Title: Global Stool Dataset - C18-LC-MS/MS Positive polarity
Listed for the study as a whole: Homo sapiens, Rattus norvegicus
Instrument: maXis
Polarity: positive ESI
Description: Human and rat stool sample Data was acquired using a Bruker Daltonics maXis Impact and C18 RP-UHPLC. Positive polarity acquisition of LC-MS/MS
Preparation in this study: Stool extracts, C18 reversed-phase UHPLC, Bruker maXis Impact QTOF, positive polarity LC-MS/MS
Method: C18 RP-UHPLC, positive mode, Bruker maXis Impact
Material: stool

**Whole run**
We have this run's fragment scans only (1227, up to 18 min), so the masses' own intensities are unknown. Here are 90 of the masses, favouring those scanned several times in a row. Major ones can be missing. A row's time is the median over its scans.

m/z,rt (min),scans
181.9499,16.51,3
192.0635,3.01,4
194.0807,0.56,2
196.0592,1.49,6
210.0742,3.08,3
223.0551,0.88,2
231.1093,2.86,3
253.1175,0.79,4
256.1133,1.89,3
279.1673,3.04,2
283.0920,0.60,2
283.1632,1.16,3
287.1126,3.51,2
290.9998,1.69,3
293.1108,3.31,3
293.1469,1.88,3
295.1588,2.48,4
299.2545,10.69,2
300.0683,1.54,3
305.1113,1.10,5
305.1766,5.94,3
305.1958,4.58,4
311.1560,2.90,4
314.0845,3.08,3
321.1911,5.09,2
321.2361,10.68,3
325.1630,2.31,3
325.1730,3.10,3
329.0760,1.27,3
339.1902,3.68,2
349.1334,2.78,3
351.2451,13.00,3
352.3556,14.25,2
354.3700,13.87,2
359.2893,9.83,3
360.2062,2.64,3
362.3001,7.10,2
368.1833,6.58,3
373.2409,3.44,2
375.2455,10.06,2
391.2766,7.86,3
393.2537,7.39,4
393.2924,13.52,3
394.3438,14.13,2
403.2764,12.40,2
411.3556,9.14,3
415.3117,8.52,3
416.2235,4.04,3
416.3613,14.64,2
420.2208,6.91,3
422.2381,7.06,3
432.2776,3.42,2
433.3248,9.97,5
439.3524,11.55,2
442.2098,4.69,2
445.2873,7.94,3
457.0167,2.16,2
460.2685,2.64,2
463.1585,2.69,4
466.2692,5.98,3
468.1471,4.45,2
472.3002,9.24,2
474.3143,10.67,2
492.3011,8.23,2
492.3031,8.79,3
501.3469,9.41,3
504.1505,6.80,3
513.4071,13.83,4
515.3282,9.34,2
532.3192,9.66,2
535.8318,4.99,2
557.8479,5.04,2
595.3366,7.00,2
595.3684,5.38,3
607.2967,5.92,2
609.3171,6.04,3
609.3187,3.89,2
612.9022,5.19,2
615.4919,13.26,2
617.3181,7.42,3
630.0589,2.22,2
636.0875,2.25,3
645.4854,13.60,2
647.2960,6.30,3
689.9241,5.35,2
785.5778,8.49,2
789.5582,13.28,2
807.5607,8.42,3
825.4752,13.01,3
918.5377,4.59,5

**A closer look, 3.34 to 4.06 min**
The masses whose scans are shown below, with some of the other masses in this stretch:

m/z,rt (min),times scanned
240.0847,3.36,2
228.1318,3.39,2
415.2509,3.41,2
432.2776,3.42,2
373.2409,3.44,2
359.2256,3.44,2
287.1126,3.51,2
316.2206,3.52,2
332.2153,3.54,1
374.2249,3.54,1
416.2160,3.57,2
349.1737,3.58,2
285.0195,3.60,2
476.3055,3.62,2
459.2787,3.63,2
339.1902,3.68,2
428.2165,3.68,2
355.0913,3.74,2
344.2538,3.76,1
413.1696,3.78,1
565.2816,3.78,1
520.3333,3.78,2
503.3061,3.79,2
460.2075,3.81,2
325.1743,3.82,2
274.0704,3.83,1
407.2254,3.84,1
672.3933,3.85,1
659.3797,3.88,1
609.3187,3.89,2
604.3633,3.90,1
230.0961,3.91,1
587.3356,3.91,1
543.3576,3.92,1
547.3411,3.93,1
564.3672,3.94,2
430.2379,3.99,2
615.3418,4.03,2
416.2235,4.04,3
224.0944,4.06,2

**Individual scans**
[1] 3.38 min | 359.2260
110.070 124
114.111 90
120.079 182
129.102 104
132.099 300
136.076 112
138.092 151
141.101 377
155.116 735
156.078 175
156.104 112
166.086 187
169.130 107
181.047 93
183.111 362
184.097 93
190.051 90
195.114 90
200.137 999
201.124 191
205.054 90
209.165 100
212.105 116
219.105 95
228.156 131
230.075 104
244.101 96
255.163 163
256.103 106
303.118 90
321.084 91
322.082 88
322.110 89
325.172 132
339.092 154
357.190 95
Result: C16H31N4O5+; most likely C16H30N4O5 as [M+H]+. No structure assigned. This scan alone may not settle the call.
Peak formulas, by exact mass: m/z 110.070 C5H8N3+; m/z 129.102 C6H13N2O+; m/z 136.076 C8H10NO+; m/z 138.092 C8H12NO+; m/z 141.101 C7H13N2O+; m/z 155.116 C8H15N2O+; m/z 166.086 C9H12NO2+; m/z 184.097 C9H14NO3+; m/z 200.137 C9H18N3O2+; m/z 201.124 C9H17N2O3+; m/z 209.165 C12H21N2O+; m/z 212.105 C14H14NO+; m/z 230.075 C8H12N3O5+

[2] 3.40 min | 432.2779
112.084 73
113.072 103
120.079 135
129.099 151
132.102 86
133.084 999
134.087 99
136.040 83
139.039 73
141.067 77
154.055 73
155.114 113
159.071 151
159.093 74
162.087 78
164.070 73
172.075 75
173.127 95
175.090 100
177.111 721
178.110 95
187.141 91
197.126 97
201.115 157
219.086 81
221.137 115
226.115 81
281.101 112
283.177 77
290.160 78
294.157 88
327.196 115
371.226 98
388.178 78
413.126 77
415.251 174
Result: Ion formula probably C18H42NO10+. This scan alone may not settle the call. Much of the strong signal is not assigned to this ion.

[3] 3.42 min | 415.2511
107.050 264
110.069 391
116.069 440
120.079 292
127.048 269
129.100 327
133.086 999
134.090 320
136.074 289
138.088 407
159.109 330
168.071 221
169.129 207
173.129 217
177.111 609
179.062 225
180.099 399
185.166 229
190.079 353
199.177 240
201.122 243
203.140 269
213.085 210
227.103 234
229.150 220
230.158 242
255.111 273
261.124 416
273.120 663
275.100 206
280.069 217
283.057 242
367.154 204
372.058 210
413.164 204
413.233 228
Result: Fragments with one fitting formula: 116.069 C5H10NO2+, 107.050 C7H7O+.

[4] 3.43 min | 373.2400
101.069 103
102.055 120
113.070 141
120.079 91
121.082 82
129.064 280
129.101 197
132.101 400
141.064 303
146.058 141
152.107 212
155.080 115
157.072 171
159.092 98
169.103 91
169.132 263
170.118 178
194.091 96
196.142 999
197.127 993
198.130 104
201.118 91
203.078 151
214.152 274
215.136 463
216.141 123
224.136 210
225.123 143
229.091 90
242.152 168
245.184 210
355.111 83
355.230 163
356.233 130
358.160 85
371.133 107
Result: Tentatively Gln-Ile-Leu, CCC(C)C(NC(=O)C(N)CCC(N)=O)C(=O)NC(CC(C)C)C(=O)O or a related isomer (C17H32N4O5, [M+H]+).
Peak formulas, by exact mass: m/z 102.055 C4H8NO2+; m/z 113.070 C5H9N2O+; m/z 129.101 C6H13N2O+; m/z 132.101 C6H14NO2+; m/z 141.064 C6H9N2O2+; m/z 152.107 C9H14NO+; m/z 157.072 C5H9N4O2+; m/z 159.092 C10H11N2+; m/z 169.132 C9H17N2O+; m/z 170.118 C9H16NO2+; m/z 194.091 C9H12N3O2+; m/z 196.142 C10H18N3O+; m/z 197.127 C10H17N2O2+; m/z 203.078 C6H11N4O4+; m/z 225.123 C11H17N2O3+; m/z 229.091 C8H13N4O4+; m/z 245.184 C12H25N2O3+; m/z 355.230 C17H31N4O4+

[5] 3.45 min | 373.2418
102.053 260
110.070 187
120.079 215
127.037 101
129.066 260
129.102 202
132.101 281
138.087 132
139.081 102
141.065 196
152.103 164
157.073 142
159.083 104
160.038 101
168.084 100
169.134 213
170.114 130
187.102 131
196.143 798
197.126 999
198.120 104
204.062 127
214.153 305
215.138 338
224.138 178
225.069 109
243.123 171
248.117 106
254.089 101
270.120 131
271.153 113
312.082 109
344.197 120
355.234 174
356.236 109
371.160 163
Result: C17H33N4O5+; most likely C17H32N4O5 as [M+H]+. No structure assigned.
Peak formulas, by exact mass: m/z 110.070 C5H8N3+; m/z 120.079 C8H10N+; m/z 129.066 C5H9N2O2+; m/z 129.102 C6H13N2O+; m/z 132.101 C6H14NO2+; m/z 138.087 C3H12N3O3+; m/z 141.065 C6H9N2O2+; m/z 152.103 C4H14N3O3+; m/z 160.038 C9H6NO2+; m/z 169.134 C9H17N2O+; m/z 196.143 C10H18N3O+; m/z 197.126 C5H17N4O4+; m/z 204.062 C6H10N3O5+; m/z 215.138 C10H19N2O3+; m/z 224.138 C11H18N3O2+; m/z 243.123 C12H19O5+; m/z 355.234 C17H31N4O4+

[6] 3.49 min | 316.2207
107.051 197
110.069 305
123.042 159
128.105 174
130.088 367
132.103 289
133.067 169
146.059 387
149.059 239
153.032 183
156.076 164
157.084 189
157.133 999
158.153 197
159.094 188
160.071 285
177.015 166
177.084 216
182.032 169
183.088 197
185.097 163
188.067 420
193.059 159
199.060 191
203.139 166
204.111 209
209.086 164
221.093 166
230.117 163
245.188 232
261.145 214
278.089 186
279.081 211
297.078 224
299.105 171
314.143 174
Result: Ion formula probably C15H30N3O4+. This scan alone may not settle the call. Much of the strong signal is not assigned to this ion.

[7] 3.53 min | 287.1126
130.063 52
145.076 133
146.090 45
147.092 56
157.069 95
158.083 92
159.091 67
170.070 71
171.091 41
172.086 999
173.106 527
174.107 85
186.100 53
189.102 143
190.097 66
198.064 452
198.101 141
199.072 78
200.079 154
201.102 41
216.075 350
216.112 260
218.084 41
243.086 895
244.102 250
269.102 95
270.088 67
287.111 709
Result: [M+H]+ of C14H14N4O3, probably 10-(2-hydroxyethyl)-7,8-dimethylbenzo[g]pteridine-2,4-dione, Cc1cc2nc3c(=O)[nH]c(=O)nc-3n(CCO)c2cc1C. Likely class: Pteridines and derivatives.
Peak formulas, by exact mass: m/z 145.076 C9H9N2+; m/z 147.092 C9H11N2+; m/z 159.091 C10H11N2+; m/z 170.070 C10H8N3+; m/z 171.091 C11H11N2+; m/z 172.086 C10H10N3+; m/z 173.106 C11H13N2+; m/z 189.102 C11H13N2O+; m/z 190.097 C10H12N3O+; m/z 198.101 C12H12N3+; m/z 201.102 C12H13N2O+; m/z 216.075 C11H10N3O2+; m/z 216.112 C12H14N3O+; m/z 243.086 C12H11N4O2+; m/z 269.102 C14H13N4O2+; m/z 270.088 C14H12N3O3+; m/z 287.111 C14H15N4O3+ precursor
Candidates for C14H14N4O3 [M+H]+, with the chance of each: 10-(2-hydroxyethyl)-7,8-dimethylbenzo[g]pteridine-2,4-dione, Cc1cc2nc3c(=O)[nH]c(=O)nc-3n(CCO)c2cc1C (0.77); something else (0.23)

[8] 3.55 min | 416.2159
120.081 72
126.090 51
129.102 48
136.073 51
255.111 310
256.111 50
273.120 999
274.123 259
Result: Ion formula probably C22H30N3O5+.
Peak formulas, by exact mass: m/z 120.081 C8H10N+; m/z 126.090 C7H12NO+; m/z 129.102 C6H13N2O+; m/z 255.111 C15H15N2O2+; m/z 256.111 C19H14N+; m/z 273.120 C15H17N2O3+

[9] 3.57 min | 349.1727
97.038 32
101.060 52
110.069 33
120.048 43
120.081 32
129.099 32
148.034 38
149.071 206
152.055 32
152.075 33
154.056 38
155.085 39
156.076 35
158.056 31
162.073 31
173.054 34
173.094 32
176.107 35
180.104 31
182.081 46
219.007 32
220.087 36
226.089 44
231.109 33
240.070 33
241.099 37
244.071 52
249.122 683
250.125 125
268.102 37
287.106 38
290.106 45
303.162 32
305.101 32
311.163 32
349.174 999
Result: Ion formula probably C18H25N2O5+. This scan alone may not settle the call.
Peak formulas, by exact mass: m/z 97.038 C4H5N2O+; m/z 101.060 C5H9O2+; m/z 120.081 C8H10N+; m/z 149.071 C8H9N2O+; m/z 152.055 C4H10NO5+; m/z 155.085 C12H11+; m/z 173.094 C12H13O+; m/z 176.107 C11H14NO+; m/z 182.081 C9H12NO3+; m/z 249.122 C13H17N2O3+; m/z 349.174 C18H25N2O5+ precursor

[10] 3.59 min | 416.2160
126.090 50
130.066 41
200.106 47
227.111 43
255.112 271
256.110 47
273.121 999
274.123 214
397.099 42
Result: Ion formula probably C22H30N3O5+.
Peak formulas, by exact mass: m/z 126.090 C7H12NO+; m/z 130.066 C9H8N+; m/z 200.106 C13H14NO+; m/z 255.112 C15H15N2O2+; m/z 256.110 C19H14N+; m/z 273.121 C15H17N2O3+

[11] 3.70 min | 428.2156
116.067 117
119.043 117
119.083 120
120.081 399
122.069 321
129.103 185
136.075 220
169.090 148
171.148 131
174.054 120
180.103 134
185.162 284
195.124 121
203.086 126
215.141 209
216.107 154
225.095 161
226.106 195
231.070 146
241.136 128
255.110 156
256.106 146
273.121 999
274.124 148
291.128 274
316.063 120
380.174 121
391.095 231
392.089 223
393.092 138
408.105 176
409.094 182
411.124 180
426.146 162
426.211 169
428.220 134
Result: Composition C23H30N3O5+; not identified further. This scan alone may not settle the call.
Peak formulas, by exact mass: m/z 120.081 C8H10N+; m/z 129.103 C6H13N2O+; m/z 136.075 C8H10NO+; m/z 171.148 C9H19N2O+; m/z 174.054 C10H8NO2+; m/z 180.103 C10H14NO2+; m/z 203.086 C16H11+; m/z 226.106 C11H16NO4+; m/z 256.106 C14H14N3O2+; m/z 273.121 C15H17N2O3+; m/z 428.220 C23H30N3O5+ precursor

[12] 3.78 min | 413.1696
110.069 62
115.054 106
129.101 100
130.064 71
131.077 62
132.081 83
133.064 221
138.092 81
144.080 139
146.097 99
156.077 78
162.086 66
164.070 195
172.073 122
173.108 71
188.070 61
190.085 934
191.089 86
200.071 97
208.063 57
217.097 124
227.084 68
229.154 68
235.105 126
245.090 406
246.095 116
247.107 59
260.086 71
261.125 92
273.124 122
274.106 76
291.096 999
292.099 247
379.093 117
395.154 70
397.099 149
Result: C22H25N2O6+; most likely C22H24N2O6 as [M+H]+. No structure assigned. Likely class: Carboxylic acids and derivatives.
Peak formulas, by exact mass: m/z 115.054 C9H7+; m/z 129.101 C6H13N2O+; m/z 130.064 C9H8N+; m/z 132.081 C9H10N+; m/z 133.064 C9H9O+; m/z 138.092 C8H12NO+; m/z 144.080 C10H10N+; m/z 146.097 C10H12N+; m/z 164.070 C9H10NO2+; m/z 173.108 C11H13N2+; m/z 188.070 C11H10NO2+; m/z 190.085 C11H12NO2+; m/z 200.071 C12H10NO2+; m/z 217.097 C12H13N2O2+; m/z 227.084 C18H11+; m/z 245.090 C13H13N2O3+; m/z 247.107 C13H15N2O3+; m/z 273.124 C15H17N2O3+; m/z 274.106 C15H16NO4+; m/z 291.096 C14H15N2O5+
Candidates for C22H24N2O6 [M+H]+, with the chance of each: O=C(O)CN1C(=O)C(NC(CC(O)c2ccccc2)C(=O)O)CCc2ccccc21 (in silico) (0.21); something else (0.79)

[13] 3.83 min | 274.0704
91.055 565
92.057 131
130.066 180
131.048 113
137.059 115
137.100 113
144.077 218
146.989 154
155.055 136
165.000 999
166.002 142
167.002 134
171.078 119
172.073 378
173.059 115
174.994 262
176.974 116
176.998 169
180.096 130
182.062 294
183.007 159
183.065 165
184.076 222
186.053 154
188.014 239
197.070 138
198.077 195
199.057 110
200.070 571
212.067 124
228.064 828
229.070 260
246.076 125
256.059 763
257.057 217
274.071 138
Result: Ion formula probably C14H12NO5+.

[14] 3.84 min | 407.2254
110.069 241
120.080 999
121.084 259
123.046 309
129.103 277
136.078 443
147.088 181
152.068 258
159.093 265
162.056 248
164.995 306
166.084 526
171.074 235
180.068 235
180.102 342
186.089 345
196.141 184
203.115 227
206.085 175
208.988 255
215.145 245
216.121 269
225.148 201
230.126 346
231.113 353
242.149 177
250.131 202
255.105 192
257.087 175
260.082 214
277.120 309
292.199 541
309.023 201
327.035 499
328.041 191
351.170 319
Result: Ion formula probably C20H31N4O5+. This scan alone may not settle the call.
Peak formulas, by exact mass: m/z 120.080 C8H10N+; m/z 129.103 C6H13N2O+; m/z 147.088 C4H11N4O2+; m/z 162.056 C9H8NO2+; m/z 180.102 C10H14NO2+; m/z 225.148 C13H21O3+; m/z 231.113 C13H15N2O2+; m/z 242.149 C11H20N3O3+; m/z 257.087 C9H13N4O5+
Candidates for C20H30N4O5 [M+H]+, with the chance of each: CC(NC(=O)C(C)NC(=O)C(N)C(C)C)C(=O)NC(Cc1ccccc1)C(=O)O (0.10); CC(N)C(=O)NC(C(=O)NC(C)C(=O)NC(Cc1ccccc1)C(=O)O)C(C)C (0.06); something else (0.84)

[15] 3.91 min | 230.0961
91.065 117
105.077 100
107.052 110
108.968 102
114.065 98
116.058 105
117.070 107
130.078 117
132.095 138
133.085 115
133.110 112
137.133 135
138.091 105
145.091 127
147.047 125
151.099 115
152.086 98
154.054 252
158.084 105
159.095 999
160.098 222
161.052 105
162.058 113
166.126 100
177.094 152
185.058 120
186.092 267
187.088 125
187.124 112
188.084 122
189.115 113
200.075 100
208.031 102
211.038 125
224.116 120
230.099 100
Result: Losses from the precursor: C2H2O to 188.084. Fragments with one fitting formula: 137.133 C10H17+, 114.065 C4H8N3O+.

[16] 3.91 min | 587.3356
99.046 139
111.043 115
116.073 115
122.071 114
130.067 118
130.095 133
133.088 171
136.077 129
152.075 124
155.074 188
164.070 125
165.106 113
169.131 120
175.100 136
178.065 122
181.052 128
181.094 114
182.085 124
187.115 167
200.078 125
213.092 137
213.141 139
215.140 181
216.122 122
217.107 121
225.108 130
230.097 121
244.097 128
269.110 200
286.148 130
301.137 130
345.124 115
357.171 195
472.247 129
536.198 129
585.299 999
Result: Ion formula probably C26H47N6O9+. This scan alone may not settle the call.
Peak formulas, by exact mass: m/z 111.043 C6H7O2+; m/z 122.071 C6H8N3+; m/z 164.070 C9H10NO2+; m/z 178.065 C13H8N+; m/z 181.094 C4H13N4O4+; m/z 215.140 C10H19N2O3+; m/z 244.097 C14H14NO3+; m/z 269.110 C7H17N4O7+; m/z 357.171 C10H25N6O8+; m/z 472.247 C25H34N3O6+

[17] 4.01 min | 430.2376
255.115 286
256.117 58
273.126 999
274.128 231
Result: C23H32N3O5+; most likely C23H31N3O5 as [M+H]+. No structure assigned.
Peak formulas, by exact mass: m/z 255.115 C20H15+; m/z 273.126 C20H17O+

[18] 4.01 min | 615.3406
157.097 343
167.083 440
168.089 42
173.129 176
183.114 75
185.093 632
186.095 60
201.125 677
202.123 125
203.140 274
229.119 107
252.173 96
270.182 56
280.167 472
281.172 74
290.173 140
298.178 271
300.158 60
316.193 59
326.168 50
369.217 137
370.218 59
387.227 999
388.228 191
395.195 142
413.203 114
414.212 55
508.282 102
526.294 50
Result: C27H47N6O10+; most likely C27H46N6O10 as [M+H]+. No structure assigned. Likely class: Polypeptides.
Peak formulas, by exact mass: m/z 157.097 C7H13N2O2+; m/z 173.129 C8H17N2O2+; m/z 183.114 C9H15N2O2+; m/z 185.093 C8H13N2O3+; m/z 202.123 C13H16NO+; m/z 203.140 C9H19N2O3+; m/z 252.173 C18H22N+; m/z 298.178 C19H24NO2+; m/z 300.158 C18H22NO3+; m/z 387.227 C22H31N2O4+; m/z 413.203 C18H29N4O7+; m/z 414.212 C20H32NO8+; m/z 508.282 C22H42N3O10+

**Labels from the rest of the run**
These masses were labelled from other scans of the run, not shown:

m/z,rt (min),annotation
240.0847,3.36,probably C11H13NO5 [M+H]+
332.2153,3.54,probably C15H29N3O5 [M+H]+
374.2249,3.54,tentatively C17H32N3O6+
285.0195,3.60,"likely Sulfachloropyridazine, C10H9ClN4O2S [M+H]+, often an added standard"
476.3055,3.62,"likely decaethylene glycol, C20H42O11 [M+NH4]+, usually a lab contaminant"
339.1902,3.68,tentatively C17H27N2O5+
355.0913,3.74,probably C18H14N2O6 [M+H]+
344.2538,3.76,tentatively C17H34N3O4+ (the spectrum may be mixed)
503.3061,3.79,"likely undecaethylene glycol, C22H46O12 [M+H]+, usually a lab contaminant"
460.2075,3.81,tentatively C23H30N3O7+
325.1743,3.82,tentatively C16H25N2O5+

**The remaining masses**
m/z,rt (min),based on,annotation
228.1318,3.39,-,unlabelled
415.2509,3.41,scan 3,unlabelled
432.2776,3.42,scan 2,tentatively C18H42NO10+ (the spectrum may be mixed)
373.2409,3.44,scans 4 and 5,"tentatively Gln-Ile-Leu or an isomer, C17H32N4O5 [M+H]+"
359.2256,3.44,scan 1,probably C16H30N4O5 [M+H]+
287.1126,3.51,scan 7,"likely 10-(2-hydroxyethyl)-7,8-dimethylbenzo[g]pteridine-2,4-dione, C14H14N4O3 [M+H]+"
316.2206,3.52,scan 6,tentatively C15H30N3O4+ (the spectrum may be mixed)
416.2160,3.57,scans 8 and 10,tentatively C22H30N3O5+
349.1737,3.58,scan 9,tentatively C18H25N2O5+
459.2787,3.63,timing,"probably [M+H]+ of the molecule that gives 476.3055 (likely decaethylene glycol), usually a lab contaminant"
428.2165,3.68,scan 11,probably C23H30N3O5+
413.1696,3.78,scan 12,probably C22H24N2O6 [M+H]+
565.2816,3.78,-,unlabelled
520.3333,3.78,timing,"probably [M+NH4]+ of the molecule that gives 503.3061 (likely undecaethylene glycol), usually a lab contaminant"
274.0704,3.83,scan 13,tentatively C14H12NO5+
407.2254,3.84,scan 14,tentatively C20H31N4O5+
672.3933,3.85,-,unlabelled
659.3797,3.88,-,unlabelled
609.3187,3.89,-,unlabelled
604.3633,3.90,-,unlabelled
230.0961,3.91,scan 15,unlabelled
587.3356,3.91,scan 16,tentatively C26H47N6O9+
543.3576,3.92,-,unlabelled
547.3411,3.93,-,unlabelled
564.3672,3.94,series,"likely a PEG-type polymer or detergent, one of a series with steps of C2H4O"
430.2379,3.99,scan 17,probably C23H31N3O5 [M+H]+
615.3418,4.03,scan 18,probably C27H46N6O10 [M+H]+
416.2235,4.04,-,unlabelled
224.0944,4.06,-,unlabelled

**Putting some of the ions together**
- At 3.62 min, 2 masses probably come from one molecule, likely decaethylene glycol (C20H42O11), usually a lab contaminant: 476.3055 [M+NH4]+ and 459.2787 [M+H]+.
- At 3.79 min, 2 masses probably come from one molecule, likely undecaethylene glycol (C22H46O12), usually a lab contaminant: 503.3061 [M+H]+ and 520.3333 [M+NH4]+.